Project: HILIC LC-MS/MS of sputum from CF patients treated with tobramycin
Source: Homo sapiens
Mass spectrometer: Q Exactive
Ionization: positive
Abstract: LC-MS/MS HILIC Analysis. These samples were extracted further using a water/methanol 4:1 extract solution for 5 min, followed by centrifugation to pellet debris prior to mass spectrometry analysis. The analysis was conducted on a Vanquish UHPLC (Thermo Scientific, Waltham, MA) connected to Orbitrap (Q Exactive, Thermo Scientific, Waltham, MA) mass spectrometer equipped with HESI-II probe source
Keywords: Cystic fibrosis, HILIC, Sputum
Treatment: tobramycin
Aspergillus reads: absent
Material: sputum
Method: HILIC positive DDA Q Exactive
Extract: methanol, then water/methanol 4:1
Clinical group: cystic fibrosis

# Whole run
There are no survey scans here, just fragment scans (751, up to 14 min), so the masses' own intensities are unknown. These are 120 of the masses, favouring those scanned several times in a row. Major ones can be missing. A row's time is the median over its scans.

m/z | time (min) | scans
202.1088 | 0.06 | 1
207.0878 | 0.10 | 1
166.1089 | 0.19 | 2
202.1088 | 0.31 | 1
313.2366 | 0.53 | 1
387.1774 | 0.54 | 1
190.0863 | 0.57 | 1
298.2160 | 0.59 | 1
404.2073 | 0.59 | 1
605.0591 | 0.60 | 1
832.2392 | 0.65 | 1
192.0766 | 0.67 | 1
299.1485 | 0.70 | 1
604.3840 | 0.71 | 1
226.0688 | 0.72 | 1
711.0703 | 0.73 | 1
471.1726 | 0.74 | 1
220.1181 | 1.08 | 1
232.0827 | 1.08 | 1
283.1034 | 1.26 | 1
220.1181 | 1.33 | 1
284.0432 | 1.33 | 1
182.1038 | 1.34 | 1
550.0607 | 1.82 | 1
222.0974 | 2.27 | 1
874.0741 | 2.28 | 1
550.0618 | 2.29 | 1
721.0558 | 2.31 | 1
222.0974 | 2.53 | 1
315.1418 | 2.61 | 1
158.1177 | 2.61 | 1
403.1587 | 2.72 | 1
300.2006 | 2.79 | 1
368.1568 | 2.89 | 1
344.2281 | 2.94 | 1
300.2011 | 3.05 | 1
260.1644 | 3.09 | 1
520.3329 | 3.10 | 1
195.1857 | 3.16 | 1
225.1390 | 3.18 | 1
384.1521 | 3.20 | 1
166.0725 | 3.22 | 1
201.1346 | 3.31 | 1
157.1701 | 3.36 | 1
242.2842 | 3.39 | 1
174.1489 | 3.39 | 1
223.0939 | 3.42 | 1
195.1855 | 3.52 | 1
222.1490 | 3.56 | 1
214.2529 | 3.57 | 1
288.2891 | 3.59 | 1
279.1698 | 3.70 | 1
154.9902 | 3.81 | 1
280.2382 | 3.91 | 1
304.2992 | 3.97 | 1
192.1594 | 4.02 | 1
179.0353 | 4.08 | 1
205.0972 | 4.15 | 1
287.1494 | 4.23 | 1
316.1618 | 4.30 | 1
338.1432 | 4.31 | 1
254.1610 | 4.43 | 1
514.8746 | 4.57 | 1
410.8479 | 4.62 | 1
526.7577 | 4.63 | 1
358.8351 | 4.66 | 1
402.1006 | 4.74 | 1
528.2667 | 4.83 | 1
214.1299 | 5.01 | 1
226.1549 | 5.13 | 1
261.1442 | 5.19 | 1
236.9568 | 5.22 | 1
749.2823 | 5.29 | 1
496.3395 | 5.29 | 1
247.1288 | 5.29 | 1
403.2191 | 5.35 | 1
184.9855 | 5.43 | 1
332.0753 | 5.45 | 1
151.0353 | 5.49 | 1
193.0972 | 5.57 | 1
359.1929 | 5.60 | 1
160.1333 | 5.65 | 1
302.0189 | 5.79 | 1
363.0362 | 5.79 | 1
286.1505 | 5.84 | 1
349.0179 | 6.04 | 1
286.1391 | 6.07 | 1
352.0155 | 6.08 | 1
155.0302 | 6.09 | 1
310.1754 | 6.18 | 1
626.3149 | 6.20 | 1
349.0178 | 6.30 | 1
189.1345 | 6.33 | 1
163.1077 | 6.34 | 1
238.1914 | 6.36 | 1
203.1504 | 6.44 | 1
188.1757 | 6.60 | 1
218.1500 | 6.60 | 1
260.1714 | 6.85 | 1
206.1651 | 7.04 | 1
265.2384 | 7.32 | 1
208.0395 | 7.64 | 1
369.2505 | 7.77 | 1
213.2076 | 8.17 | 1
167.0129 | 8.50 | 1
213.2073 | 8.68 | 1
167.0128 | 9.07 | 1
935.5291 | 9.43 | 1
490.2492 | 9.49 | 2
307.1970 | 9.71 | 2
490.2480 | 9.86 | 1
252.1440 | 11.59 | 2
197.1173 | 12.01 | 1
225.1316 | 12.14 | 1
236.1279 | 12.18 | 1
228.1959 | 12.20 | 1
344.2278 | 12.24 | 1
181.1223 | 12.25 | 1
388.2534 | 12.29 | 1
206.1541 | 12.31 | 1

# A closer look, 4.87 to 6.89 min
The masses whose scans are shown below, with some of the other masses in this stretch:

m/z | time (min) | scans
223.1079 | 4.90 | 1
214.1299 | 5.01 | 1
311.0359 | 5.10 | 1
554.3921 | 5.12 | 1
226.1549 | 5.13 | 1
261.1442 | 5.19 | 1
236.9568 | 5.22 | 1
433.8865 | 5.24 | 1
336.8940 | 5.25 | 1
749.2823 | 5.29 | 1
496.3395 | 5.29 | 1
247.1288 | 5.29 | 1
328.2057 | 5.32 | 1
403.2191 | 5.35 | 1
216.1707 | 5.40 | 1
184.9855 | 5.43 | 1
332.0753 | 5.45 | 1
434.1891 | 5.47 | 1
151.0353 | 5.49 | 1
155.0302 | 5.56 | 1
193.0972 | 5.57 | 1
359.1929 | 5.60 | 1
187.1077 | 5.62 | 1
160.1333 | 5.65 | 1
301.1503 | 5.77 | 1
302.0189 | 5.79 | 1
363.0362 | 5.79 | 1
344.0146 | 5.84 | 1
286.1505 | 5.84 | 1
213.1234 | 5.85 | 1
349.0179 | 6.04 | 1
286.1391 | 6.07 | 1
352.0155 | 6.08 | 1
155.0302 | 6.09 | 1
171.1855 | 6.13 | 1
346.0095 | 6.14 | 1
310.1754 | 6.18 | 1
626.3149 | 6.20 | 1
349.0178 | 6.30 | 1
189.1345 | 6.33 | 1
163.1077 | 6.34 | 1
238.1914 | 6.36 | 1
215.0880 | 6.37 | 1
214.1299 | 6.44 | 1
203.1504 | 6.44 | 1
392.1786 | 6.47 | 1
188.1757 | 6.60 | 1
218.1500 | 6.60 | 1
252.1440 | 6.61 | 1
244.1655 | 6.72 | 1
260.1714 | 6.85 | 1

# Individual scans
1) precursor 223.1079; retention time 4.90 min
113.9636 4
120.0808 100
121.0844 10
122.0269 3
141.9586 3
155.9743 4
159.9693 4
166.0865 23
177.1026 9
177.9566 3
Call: [M+H]+ of C11H14N2O3; probably Glycyl-phenylalanine, NCC(=O)NC(Cc1ccccc1)C(=O)O or a near isomer. Confidence 0.87. Class: Carboxylic acids and derivatives.

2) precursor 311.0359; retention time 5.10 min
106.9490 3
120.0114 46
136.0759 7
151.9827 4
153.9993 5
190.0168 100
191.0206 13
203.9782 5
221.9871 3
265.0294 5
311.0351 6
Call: Tentative formulas, best first: C9H15N2O6S2+ 0.32. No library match. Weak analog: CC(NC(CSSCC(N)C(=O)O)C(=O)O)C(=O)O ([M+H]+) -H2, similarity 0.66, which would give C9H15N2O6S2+.

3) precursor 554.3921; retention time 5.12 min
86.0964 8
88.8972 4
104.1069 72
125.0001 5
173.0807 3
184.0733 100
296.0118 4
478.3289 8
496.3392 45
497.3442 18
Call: Likely formula C26H53N2O7P ([M+NH4]+, ion C26H57N3O7P+). Confidence 0.72.

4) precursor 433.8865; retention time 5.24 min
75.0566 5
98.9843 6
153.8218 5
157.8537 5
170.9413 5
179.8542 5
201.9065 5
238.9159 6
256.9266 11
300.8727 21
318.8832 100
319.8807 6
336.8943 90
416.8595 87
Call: Reads as inorganic or metal-containing ion. Confidence 0.80.

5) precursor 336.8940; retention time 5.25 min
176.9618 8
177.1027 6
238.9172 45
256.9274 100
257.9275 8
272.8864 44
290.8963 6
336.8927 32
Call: Reads as inorganic or metal-containing ion. Confidence 0.80.

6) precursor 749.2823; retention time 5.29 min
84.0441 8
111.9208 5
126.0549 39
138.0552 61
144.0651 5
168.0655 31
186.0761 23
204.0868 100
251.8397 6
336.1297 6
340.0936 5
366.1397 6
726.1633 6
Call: [M+H]+ of C28H48N2O21; a weak lead is CC(=O)NC1C(OC2C(CO)OC(OC3C(O)C(CO)OC(O)C3NC(C)=O)C(O)C2O)OC(CO)C(OC2OC(CO)C(O)C(O)C2O)C1O or something close to it. Confidence 0.53. Class: Organooxygen compounds.

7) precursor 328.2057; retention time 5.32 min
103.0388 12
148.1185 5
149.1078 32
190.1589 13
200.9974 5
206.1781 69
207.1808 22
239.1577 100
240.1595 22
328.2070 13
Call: Fragments with one fitting formula: 149.1078 C9H13N2+, 103.0388 C4H7O3+. Tentative formulas, best first: C16H30N3O2S+ 0.48. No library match.

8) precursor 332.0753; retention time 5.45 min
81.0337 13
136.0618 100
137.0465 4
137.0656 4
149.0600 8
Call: [M+H]+ of C10H14N5O6P, probably Deoxyadenosine monophosphate, Nc1ncnc2c1ncn2C1CC(O)C(COP(=O)(O)O)O1. Confidence 0.73.
Possible structures for C10H14N5O6P [M+H]+ (probability): Deoxyadenosine monophosphate, Nc1ncnc2c1ncn2C1CC(O)C(COP(=O)(O)O)O1 73%; something else 27%

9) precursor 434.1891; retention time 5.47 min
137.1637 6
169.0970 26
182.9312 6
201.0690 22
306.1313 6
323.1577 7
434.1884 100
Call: Fragments with one fitting formula: 169.0970 C8H13N2O2+. Tentative formulas, best first: C25H28N3O2S+ 0.38. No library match.

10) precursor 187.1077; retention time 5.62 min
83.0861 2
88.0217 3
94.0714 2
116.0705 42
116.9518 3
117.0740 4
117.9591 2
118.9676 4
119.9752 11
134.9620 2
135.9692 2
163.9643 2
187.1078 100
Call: [M+H]+ of C8H14N2O3; a weak lead is Alanyl-proline, CC(N)C(=O)N1CCCC1C(=O)O or something close to it. Confidence 0.55. Class: Carboxylic acids and derivatives.

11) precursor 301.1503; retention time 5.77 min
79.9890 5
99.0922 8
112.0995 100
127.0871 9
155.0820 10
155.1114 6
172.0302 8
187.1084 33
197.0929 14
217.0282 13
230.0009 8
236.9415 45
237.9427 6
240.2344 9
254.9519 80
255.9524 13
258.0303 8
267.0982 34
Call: Composition C12H21N4O5+; not identified further. A better scan would help confirm this. Some main peaks are unassigned, so the spectrum may be mixed.

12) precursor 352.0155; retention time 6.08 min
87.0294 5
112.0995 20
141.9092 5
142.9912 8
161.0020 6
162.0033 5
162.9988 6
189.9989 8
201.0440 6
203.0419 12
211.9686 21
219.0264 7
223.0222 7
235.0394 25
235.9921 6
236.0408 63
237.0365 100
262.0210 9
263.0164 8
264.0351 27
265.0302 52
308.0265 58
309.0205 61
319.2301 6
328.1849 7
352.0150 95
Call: Losses from the precursor: CO2 to 308.0265. No formula scored well. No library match.

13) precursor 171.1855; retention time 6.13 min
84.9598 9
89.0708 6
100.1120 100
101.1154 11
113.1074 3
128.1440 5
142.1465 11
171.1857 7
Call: Likely formula C10H22N2 ([M+H]+, ion C10H23N2+). Confidence 0.87.

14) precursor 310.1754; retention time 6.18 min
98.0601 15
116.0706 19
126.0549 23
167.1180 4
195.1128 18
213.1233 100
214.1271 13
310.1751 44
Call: [M+H]+ of C15H23N3O4; probably Pro-Pro-Pro, O=C(O)C1CCCN1C(=O)C1CCCN1C(=O)C1CCCN1 or a near isomer. Confidence 0.76. Class: Polypeptides.

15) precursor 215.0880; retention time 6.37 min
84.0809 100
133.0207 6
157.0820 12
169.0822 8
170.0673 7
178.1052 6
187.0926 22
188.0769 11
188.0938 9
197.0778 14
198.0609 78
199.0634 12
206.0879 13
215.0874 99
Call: Losses from the precursor: NH3 to 198.0609, H2O to 197.0778, HCN to 188.0769, CO to 187.0926. No formula scored well. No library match.

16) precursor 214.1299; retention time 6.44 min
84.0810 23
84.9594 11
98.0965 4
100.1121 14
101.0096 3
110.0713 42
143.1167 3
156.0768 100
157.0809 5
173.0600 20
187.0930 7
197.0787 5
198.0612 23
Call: Tentative composition C8H16N5O2+. This ion alone may not settle the call. Confidence 0.86.

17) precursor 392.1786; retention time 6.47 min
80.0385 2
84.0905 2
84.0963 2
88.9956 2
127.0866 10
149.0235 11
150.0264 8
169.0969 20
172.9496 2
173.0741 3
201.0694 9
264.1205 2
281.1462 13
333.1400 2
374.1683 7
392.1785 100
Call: Losses from the precursor: H2O to 374.1683. Fragments with one fitting formula: 169.0969 C8H13N2O2+, 127.0866 C6H11N2O+. No formula scored well. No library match.

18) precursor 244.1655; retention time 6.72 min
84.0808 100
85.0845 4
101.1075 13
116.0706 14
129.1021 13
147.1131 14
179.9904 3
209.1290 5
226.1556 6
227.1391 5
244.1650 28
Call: [M+H]+ of C11H21N3O3; a weak lead is Lysylproline, NCCCCC(N)C(=O)N1CCCC1C(=O)O or something close to it. Confidence 0.66. Class: Carboxylic acids and derivatives.

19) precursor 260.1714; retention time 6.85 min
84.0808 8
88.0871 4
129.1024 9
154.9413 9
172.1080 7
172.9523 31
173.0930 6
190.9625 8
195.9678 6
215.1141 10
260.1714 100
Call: Losses from the precursor: C2H7N to 215.1141. Fragments with one fitting formula: 172.1080 C7H14N3O2+, 129.1024 C6H13N2O+, 88.0871 C3H10N3+, 84.0808 C5H10N+. No formula scored well. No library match.

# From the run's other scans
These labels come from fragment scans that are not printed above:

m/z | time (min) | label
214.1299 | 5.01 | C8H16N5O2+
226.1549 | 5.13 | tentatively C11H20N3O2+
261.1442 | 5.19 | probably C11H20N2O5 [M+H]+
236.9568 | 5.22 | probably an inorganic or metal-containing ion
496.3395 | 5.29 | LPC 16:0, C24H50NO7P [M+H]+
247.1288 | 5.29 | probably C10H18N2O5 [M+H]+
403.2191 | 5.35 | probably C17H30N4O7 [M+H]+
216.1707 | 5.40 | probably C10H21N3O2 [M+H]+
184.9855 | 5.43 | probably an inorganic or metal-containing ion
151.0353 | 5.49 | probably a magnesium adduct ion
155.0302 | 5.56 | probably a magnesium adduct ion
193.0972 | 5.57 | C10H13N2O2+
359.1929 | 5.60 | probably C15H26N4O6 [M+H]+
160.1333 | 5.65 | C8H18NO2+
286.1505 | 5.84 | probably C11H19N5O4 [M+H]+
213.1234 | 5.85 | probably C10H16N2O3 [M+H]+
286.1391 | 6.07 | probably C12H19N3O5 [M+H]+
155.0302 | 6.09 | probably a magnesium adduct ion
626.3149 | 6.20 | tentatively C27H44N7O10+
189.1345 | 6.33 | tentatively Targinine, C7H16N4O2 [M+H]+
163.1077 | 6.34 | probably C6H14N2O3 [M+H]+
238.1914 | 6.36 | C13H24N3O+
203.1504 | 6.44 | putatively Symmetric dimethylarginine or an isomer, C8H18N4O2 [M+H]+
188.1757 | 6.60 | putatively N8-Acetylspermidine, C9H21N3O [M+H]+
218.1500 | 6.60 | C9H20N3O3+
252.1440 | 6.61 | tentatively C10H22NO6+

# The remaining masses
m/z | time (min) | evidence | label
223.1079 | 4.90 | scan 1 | likely Glycyl-phenylalanine or an isomer, C11H14N2O3 [M+H]+
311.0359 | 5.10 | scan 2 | unlabelled
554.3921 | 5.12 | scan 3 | probably C26H53N2O7P [M+NH4]+
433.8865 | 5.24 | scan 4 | probably an inorganic or metal-containing ion
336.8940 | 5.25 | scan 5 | probably an inorganic or metal-containing ion
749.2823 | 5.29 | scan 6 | tentatively CC(=O)NC1C(OC2C(CO)OC(OC3C(O)C(CO)OC(O)C3NC(C)=O)C(O)C2O)OC(CO)C(OC2OC(CO)C(O)C(O)C2O)C1O or an isomer, C28H48N2O21 [M+H]+
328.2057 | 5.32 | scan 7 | unlabelled
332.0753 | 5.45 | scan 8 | likely Deoxyadenosine monophosphate, C10H14N5O6P [M+H]+
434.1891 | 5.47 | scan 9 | unlabelled
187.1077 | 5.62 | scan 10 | tentatively Alanyl-proline or an isomer, C8H14N2O3 [M+H]+
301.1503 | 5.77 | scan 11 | probably C12H21N4O5+ (the spectrum may be mixed)
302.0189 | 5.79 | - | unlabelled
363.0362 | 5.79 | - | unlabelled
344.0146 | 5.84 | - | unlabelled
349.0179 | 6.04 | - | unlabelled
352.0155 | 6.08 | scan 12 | unlabelled
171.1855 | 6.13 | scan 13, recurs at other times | probably C10H22N2 [M+H]+ (perhaps background, or a peak's tail)
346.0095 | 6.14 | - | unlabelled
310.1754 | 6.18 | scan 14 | likely Pro-Pro-Pro or an isomer, C15H23N3O4 [M+H]+
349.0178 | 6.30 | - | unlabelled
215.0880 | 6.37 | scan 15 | unlabelled
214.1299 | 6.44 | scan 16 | tentatively C8H16N5O2+
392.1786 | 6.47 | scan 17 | unlabelled
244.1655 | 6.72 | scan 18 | tentatively Lysylproline or an isomer, C11H21N3O3 [M+H]+
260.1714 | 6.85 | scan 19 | unlabelled